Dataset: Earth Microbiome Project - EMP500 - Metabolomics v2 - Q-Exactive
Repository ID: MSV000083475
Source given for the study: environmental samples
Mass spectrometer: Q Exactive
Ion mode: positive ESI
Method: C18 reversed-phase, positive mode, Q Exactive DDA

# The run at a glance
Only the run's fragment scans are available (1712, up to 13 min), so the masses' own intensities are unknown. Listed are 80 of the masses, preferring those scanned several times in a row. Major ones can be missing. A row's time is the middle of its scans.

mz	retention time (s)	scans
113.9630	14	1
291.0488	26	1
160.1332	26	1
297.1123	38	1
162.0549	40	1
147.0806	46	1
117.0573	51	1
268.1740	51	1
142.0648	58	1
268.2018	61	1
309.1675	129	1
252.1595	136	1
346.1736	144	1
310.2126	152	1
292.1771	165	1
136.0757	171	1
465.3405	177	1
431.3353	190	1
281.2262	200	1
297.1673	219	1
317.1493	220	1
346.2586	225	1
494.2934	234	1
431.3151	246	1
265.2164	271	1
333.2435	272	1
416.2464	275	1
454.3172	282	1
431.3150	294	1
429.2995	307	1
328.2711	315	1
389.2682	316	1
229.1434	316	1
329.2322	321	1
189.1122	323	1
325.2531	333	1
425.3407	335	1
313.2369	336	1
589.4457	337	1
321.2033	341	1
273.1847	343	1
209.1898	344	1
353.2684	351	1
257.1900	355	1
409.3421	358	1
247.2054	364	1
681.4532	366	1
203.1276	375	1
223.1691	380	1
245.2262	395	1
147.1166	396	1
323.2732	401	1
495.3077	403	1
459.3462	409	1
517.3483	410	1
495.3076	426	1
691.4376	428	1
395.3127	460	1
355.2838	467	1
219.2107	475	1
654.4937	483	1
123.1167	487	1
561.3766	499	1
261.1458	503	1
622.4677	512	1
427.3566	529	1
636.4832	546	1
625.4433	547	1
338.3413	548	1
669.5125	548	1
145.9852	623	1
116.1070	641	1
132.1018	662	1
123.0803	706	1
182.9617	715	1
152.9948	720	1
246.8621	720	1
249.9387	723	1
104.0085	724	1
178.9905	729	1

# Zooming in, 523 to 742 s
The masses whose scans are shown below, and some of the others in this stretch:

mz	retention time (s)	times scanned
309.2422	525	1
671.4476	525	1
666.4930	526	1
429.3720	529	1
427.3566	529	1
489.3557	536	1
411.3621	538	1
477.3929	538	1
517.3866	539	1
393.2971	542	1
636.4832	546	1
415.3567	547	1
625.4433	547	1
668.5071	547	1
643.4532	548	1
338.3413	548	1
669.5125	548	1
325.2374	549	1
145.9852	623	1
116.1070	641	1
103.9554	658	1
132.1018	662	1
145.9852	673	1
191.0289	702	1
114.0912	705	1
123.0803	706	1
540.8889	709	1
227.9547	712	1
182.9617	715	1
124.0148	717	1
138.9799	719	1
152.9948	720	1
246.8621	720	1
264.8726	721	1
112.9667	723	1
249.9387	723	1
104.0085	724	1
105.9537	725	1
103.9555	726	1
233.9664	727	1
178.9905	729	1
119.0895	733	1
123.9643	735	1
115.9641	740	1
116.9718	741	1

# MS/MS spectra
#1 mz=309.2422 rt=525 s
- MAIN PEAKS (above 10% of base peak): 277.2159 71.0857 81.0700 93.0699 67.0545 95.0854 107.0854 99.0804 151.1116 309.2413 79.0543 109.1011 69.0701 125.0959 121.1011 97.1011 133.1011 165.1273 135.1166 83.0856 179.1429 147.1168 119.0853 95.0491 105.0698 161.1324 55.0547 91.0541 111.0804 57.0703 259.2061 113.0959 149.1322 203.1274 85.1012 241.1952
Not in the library, but it fragments like FA 18:3;O offset by +14.0157 = +CH2. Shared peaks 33, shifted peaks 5. So [M+H]+ of C19H32O3. Probably one more CH2 (methylated form or homolog); the site is not known. Treat the relationship as a lead only.
Peak formulas, by exact mass:
55.0547 C4H7+
57.0703 C4H9+
67.0545 C5H7+
69.0701 C5H9+
71.0857 C5H11+
79.0543 C6H7+
81.0700 C6H9+
83.0856 C6H11+
85.1012 C6H13+
91.0541 C7H7+
93.0699 C7H9+
95.0491 C6H7O+
95.0854 C7H11+
97.1011 C7H13+
99.0804 C6H11O+
105.0698 C8H9+
107.0854 C8H11+
109.1011 C8H13+
111.0804 C7H11O+
113.0959 C7H13O+
119.0853 C9H11+
125.0959 C8H13O+
149.1322 C11H17+
151.1116 C10H15O+
161.1324 C12H17+
165.1273 C11H17O+
179.1429 C12H19O+
277.2159 C18H29O2+ (CH4O lost)
309.2413 precursor

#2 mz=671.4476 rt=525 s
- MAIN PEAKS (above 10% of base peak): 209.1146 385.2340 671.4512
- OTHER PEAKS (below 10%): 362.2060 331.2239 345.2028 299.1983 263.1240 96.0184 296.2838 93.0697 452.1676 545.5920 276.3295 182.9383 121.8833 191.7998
Formula candidates: C38H64NaO8+ 0.12.

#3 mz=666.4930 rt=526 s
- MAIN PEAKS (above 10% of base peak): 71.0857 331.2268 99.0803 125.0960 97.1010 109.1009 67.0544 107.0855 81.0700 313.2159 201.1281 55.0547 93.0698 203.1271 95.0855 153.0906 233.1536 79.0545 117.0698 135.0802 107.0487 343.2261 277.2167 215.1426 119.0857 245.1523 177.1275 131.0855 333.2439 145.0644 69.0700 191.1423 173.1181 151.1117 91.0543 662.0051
Tentative composition C38H68NO8+. Confidence 0.52.
Peak formulas, by exact mass:
55.0547 C4H7+
67.0544 C5H7+
69.0700 C5H9+
71.0857 C5H11+
79.0545 C6H7+
81.0700 C6H9+
91.0543 C7H7+
93.0698 C7H9+
95.0855 C7H11+
97.1010 C7H13+
99.0803 C6H11O+
107.0487 C7H7O+
107.0855 C8H11+
109.1009 C8H13+
117.0698 C9H9+
119.0857 C9H11+
125.0960 C8H13O+
131.0855 C10H11+
135.0802 C9H11O+
145.0644 C10H9O+
151.1117 C10H15O+
153.0906 C9H13O2+
177.1275 C12H17O+
191.1423 C13H19O+
201.1281 C14H17O+
203.1271 C10H19O4+
215.1426 C15H19O+
233.1536 C15H21O2+
277.2167 C18H29O2+
313.2159 C21H29O2+
331.2268 C21H31O3+
333.2439 C24H31N+•
343.2261 C22H31O3+

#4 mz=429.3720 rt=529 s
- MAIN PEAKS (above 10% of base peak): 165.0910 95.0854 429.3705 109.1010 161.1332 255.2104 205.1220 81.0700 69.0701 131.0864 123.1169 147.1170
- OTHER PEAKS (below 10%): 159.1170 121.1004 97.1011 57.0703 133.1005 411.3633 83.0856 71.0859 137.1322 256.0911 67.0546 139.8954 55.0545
The ion is C29H49O2+. Confidence 0.97. Likely class: Prenol lipids.
Peak formulas, by exact mass:
55.0545 C4H7+
57.0703 C4H9+
67.0546 C5H7+
69.0701 C5H9+
71.0859 C5H11+
81.0700 C6H9+
83.0856 C6H11+
95.0854 C7H11+
97.1011 C7H13+
109.1010 C8H13+
123.1169 C9H15+
131.0864 C10H11+
137.1322 C10H17+
159.1170 C12H15+
161.1332 C12H17+
165.0910 C10H13O2+
205.1220 C13H17O2+
255.2104 C19H27+
429.3705 precursor

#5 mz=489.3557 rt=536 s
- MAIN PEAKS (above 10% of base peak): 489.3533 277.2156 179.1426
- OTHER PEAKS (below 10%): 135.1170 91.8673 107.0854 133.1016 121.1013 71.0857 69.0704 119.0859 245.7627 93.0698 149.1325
Likely formula C28H50O5 ([M+Na]+, ion C28H50NaO5+). This scan alone may not settle the call. Confidence 0.82.
Peak formulas, by exact mass:
69.0704 C5H9+
71.0857 C5H11+
93.0698 C7H9+
107.0854 C8H11+
119.0859 C9H11+
149.1325 C11H17+
179.1426 C12H19O+
277.2156 C18H29O2+
489.3533 precursor

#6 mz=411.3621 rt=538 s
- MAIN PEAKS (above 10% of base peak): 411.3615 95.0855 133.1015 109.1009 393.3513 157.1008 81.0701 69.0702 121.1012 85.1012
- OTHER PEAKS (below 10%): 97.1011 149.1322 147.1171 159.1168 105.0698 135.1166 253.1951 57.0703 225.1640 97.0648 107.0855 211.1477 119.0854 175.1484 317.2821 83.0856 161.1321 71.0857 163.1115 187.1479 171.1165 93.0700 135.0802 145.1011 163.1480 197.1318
The ion is C29H47O+. Confidence 0.99. Likely class: Steroids and steroid derivatives.
Peak formulas, by exact mass:
57.0703 C4H9+
69.0702 C5H9+
71.0857 C5H11+
81.0701 C6H9+
83.0856 C6H11+
85.1012 C6H13+
93.0700 C7H9+
95.0855 C7H11+
97.0648 C6H9O+
97.1011 C7H13+
105.0698 C8H9+
107.0855 C8H11+
109.1009 C8H13+
119.0854 C9H11+
135.0802 C9H11O+
145.1011 C11H13+
149.1322 C11H17+
157.1008 C12H13+
159.1168 C12H15+
161.1321 C12H17+
163.1115 C11H15O+
163.1480 C12H19+
171.1165 C13H15+
175.1484 C13H19+
187.1479 C14H19+
197.1318 C15H17+
211.1477 C16H19+
225.1640 C17H21+
253.1951 C19H25+
393.3513 C29H45+ (H2O lost)
411.3615 precursor

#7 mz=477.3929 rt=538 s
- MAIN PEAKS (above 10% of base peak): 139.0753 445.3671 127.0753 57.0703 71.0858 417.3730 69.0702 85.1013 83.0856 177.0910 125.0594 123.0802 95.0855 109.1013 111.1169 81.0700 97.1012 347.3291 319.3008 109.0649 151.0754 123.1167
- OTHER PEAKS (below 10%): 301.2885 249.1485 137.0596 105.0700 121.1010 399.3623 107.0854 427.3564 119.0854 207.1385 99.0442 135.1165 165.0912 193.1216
The ion is C30H53O4+. Confidence 0.98.
Peak formulas, by exact mass:
57.0703 C4H9+
69.0702 C5H9+
71.0858 C5H11+
81.0700 C6H9+
83.0856 C6H11+
85.1013 C6H13+
95.0855 C7H11+
97.1012 C7H13+
99.0442 C5H7O2+
105.0700 C8H9+
107.0854 C8H11+
109.0649 C7H9O+
109.1013 C8H13+
111.1169 C8H15+
119.0854 C9H11+
123.0802 C8H11O+
123.1167 C9H15+
125.0594 C7H9O2+
127.0753 C7H11O2+
137.0596 C8H9O2+
139.0753 C8H11O2+
151.0754 C9H11O2+
165.0912 C10H13O2+
177.0910 C11H13O2+
193.1216 C12H17O2+
207.1385 C13H19O2+
249.1485 C15H21O3+
301.2885 C22H37+
399.3623 C28H47O+ (C2H6O3 lost)
417.3730 C28H49O2+ (C2H4O2 lost)
427.3564 C29H47O2+
445.3671 C29H49O3+ (CH4O lost)

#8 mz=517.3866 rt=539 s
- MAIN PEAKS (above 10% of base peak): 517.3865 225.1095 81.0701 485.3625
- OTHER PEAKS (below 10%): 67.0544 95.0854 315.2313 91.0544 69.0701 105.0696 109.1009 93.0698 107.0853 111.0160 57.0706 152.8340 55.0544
Low-mass fragments fit 109.1009 C8H13+, 107.0853 C8H11+, 105.0696 C8H9+, 95.0854 C7H11+, 93.0698 C7H9+, 91.0544 C7H7+, 81.0701 C6H9+, 69.0701 C5H9+, 67.0544 C5H7+.

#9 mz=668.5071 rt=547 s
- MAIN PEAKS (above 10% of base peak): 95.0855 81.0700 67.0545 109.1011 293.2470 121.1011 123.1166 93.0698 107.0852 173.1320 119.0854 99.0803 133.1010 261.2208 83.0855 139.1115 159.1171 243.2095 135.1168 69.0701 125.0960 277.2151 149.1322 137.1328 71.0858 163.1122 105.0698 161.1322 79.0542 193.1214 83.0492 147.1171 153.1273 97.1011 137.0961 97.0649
Tentative composition C38H70NO8+. Confidence 0.53.
Peak formulas, by exact mass:
67.0545 C5H7+
69.0701 C5H9+
71.0858 C5H11+
79.0542 C6H7+
81.0700 C6H9+
83.0492 C5H7O+
83.0855 C6H11+
93.0698 C7H9+
95.0855 C7H11+
97.0649 C6H9O+
97.1011 C7H13+
99.0803 C6H11O+
105.0698 C8H9+
107.0852 C8H11+
109.1011 C8H13+
119.0854 C9H11+
123.1166 C9H15+
125.0960 C8H13O+
137.0961 C9H13O+
137.1328 C10H17+
139.1115 C9H15O+
149.1322 C11H17+
153.1273 C10H17O+
159.1171 C12H15+
161.1322 C12H17+
163.1122 C11H15O+
173.1320 C13H17+
193.1214 C12H17O2+
261.2208 C18H29O+
277.2151 C18H29O2+
293.2470 C19H33O2+

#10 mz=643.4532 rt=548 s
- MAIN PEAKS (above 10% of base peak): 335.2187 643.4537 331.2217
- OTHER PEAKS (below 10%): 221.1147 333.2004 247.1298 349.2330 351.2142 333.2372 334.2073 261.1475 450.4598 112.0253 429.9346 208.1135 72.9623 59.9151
Tentative composition C37H64NaO7+. This ion alone may not settle the call. Confidence 0.66.
Peak formulas, by exact mass:
221.1147 C11H18NaO3+
247.1298 C13H20NaO3+
261.1475 C16H21O3+
335.2187 C18H32NaO4+
351.2142 C18H32NaO5+
643.4537 precursor

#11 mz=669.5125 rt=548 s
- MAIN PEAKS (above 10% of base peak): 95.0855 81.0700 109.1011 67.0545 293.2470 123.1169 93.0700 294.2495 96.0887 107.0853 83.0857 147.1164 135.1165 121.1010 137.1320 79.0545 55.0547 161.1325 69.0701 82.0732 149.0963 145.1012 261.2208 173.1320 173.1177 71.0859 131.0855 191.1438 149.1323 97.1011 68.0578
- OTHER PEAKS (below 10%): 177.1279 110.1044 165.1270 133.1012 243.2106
Low-mass fragments fit 173.1320 C13H17+, 165.1270 C11H17O+, 161.1325 C12H17+, 149.1323 C11H17+, 149.0963 C10H13O+, 145.1012 C11H13+, 137.1320 C10H17+, 131.0855 C10H11+, 123.1169 C9H15+, 109.1011 C8H13+, 107.0853 C8H11+, 97.1011 C7H13+, 95.0855 C7H11+, 93.0700 C7H9+, 83.0857 C6H11+, 81.0700 C6H9+, 79.0545 C6H7+, 71.0859 C5H11+, 69.0701 C5H9+, 67.0545 C5H7+.

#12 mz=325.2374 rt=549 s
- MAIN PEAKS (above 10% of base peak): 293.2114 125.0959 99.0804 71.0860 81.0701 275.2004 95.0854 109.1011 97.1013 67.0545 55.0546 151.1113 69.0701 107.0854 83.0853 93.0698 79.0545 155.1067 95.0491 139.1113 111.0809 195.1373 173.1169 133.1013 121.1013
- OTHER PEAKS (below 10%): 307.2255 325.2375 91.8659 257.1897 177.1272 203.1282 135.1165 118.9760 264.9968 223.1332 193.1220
Tentatively the lipid FA 18:3;O2 methyl ester (C19H32O4, [M+H]+). Confidence 0.62.
Peak formulas, by exact mass:
55.0546 C4H7+
67.0545 C5H7+
69.0701 C5H9+
71.0860 C5H11+
79.0545 C6H7+
81.0701 C6H9+
83.0853 C6H11+
93.0698 C7H9+
95.0491 C6H7O+
95.0854 C7H11+
97.1013 C7H13+
99.0804 C6H11O+
107.0854 C8H11+
109.1011 C8H13+
111.0809 C7H11O+
125.0959 C8H13O+
139.1113 C9H15O+
151.1113 C10H15O+
155.1067 C9H15O2+
173.1169 C9H17O3+
177.1272 C12H17O+
193.1220 C12H17O2+
195.1373 C12H19O2+
203.1282 C10H19O4+
223.1332 C13H19O3+
257.1897 C18H25O+
275.2004 C18H27O2+
293.2114 C18H29O3+ (CH4O lost)
325.2375 precursor

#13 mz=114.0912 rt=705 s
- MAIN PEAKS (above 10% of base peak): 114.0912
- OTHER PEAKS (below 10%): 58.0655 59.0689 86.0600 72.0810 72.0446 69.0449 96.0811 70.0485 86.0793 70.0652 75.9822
Likely formula C6H11NO ([M+H]+, ion C6H12NO+). Confidence 0.95.
Peak formulas, by exact mass:
58.0655 C3H8N+ (C3H4O lost)
70.0652 C4H8N+ (C2H4O lost)
72.0446 C3H6NO+ (C3H6 lost)
72.0810 C4H10N+ (C2H2O lost)
86.0600 C4H8NO+ (C2H4 lost)
96.0811 C6H10N+ (H2O lost)
114.0912 precursor

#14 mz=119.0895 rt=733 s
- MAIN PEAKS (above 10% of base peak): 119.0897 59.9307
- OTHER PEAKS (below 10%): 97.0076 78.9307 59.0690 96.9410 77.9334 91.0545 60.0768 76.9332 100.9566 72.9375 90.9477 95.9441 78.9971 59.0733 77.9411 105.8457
Mass differences fit C2H4O2 to 59.0690.

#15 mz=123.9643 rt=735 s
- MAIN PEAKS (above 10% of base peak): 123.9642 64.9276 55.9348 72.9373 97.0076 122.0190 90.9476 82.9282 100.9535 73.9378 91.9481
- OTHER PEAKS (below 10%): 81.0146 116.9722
Reads as inorganic or metal-containing ion. Confidence 0.80.

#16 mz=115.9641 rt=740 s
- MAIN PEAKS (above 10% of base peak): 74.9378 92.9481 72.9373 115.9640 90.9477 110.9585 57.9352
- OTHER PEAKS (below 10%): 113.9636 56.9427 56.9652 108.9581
Reads as inorganic or metal-containing ion. Confidence 0.80.

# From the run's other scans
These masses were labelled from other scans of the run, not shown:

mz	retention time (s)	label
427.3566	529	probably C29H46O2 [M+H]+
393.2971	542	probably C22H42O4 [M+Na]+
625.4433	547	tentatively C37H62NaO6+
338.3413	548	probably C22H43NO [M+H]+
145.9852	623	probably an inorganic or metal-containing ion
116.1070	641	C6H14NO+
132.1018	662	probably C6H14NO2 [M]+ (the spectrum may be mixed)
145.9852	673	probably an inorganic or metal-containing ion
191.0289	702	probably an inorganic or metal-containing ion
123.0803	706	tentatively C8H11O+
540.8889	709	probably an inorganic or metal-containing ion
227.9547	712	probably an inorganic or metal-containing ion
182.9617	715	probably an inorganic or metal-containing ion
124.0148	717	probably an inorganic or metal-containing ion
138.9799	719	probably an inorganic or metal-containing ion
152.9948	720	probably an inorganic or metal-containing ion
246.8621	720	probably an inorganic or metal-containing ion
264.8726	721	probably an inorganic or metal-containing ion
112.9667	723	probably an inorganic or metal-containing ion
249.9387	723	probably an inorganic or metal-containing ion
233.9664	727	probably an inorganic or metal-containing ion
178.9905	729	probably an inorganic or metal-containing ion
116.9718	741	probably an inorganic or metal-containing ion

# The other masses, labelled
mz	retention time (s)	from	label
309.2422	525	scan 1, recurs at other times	probably C19H32O3 [M+H]+ (perhaps background, or a peak's tail)
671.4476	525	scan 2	not assigned
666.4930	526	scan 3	tentatively C38H68NO8+
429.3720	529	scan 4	C29H49O2+
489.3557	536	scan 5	probably C28H50O5 [M+Na]+
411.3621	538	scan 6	C29H47O+
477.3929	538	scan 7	C30H53O4+
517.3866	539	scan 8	not assigned
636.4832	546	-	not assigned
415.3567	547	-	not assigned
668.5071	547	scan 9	tentatively C38H70NO8+
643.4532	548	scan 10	tentatively C37H64NaO7+
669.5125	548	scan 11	not assigned
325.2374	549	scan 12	tentatively FA 18:3;O2 methyl ester, C19H32O4 [M+H]+
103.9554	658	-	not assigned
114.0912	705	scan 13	probably C6H11NO [M+H]+
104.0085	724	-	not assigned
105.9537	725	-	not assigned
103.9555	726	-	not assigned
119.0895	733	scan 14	not assigned
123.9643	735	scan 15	probably an inorganic or metal-containing ion
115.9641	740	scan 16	probably an inorganic or metal-containing ion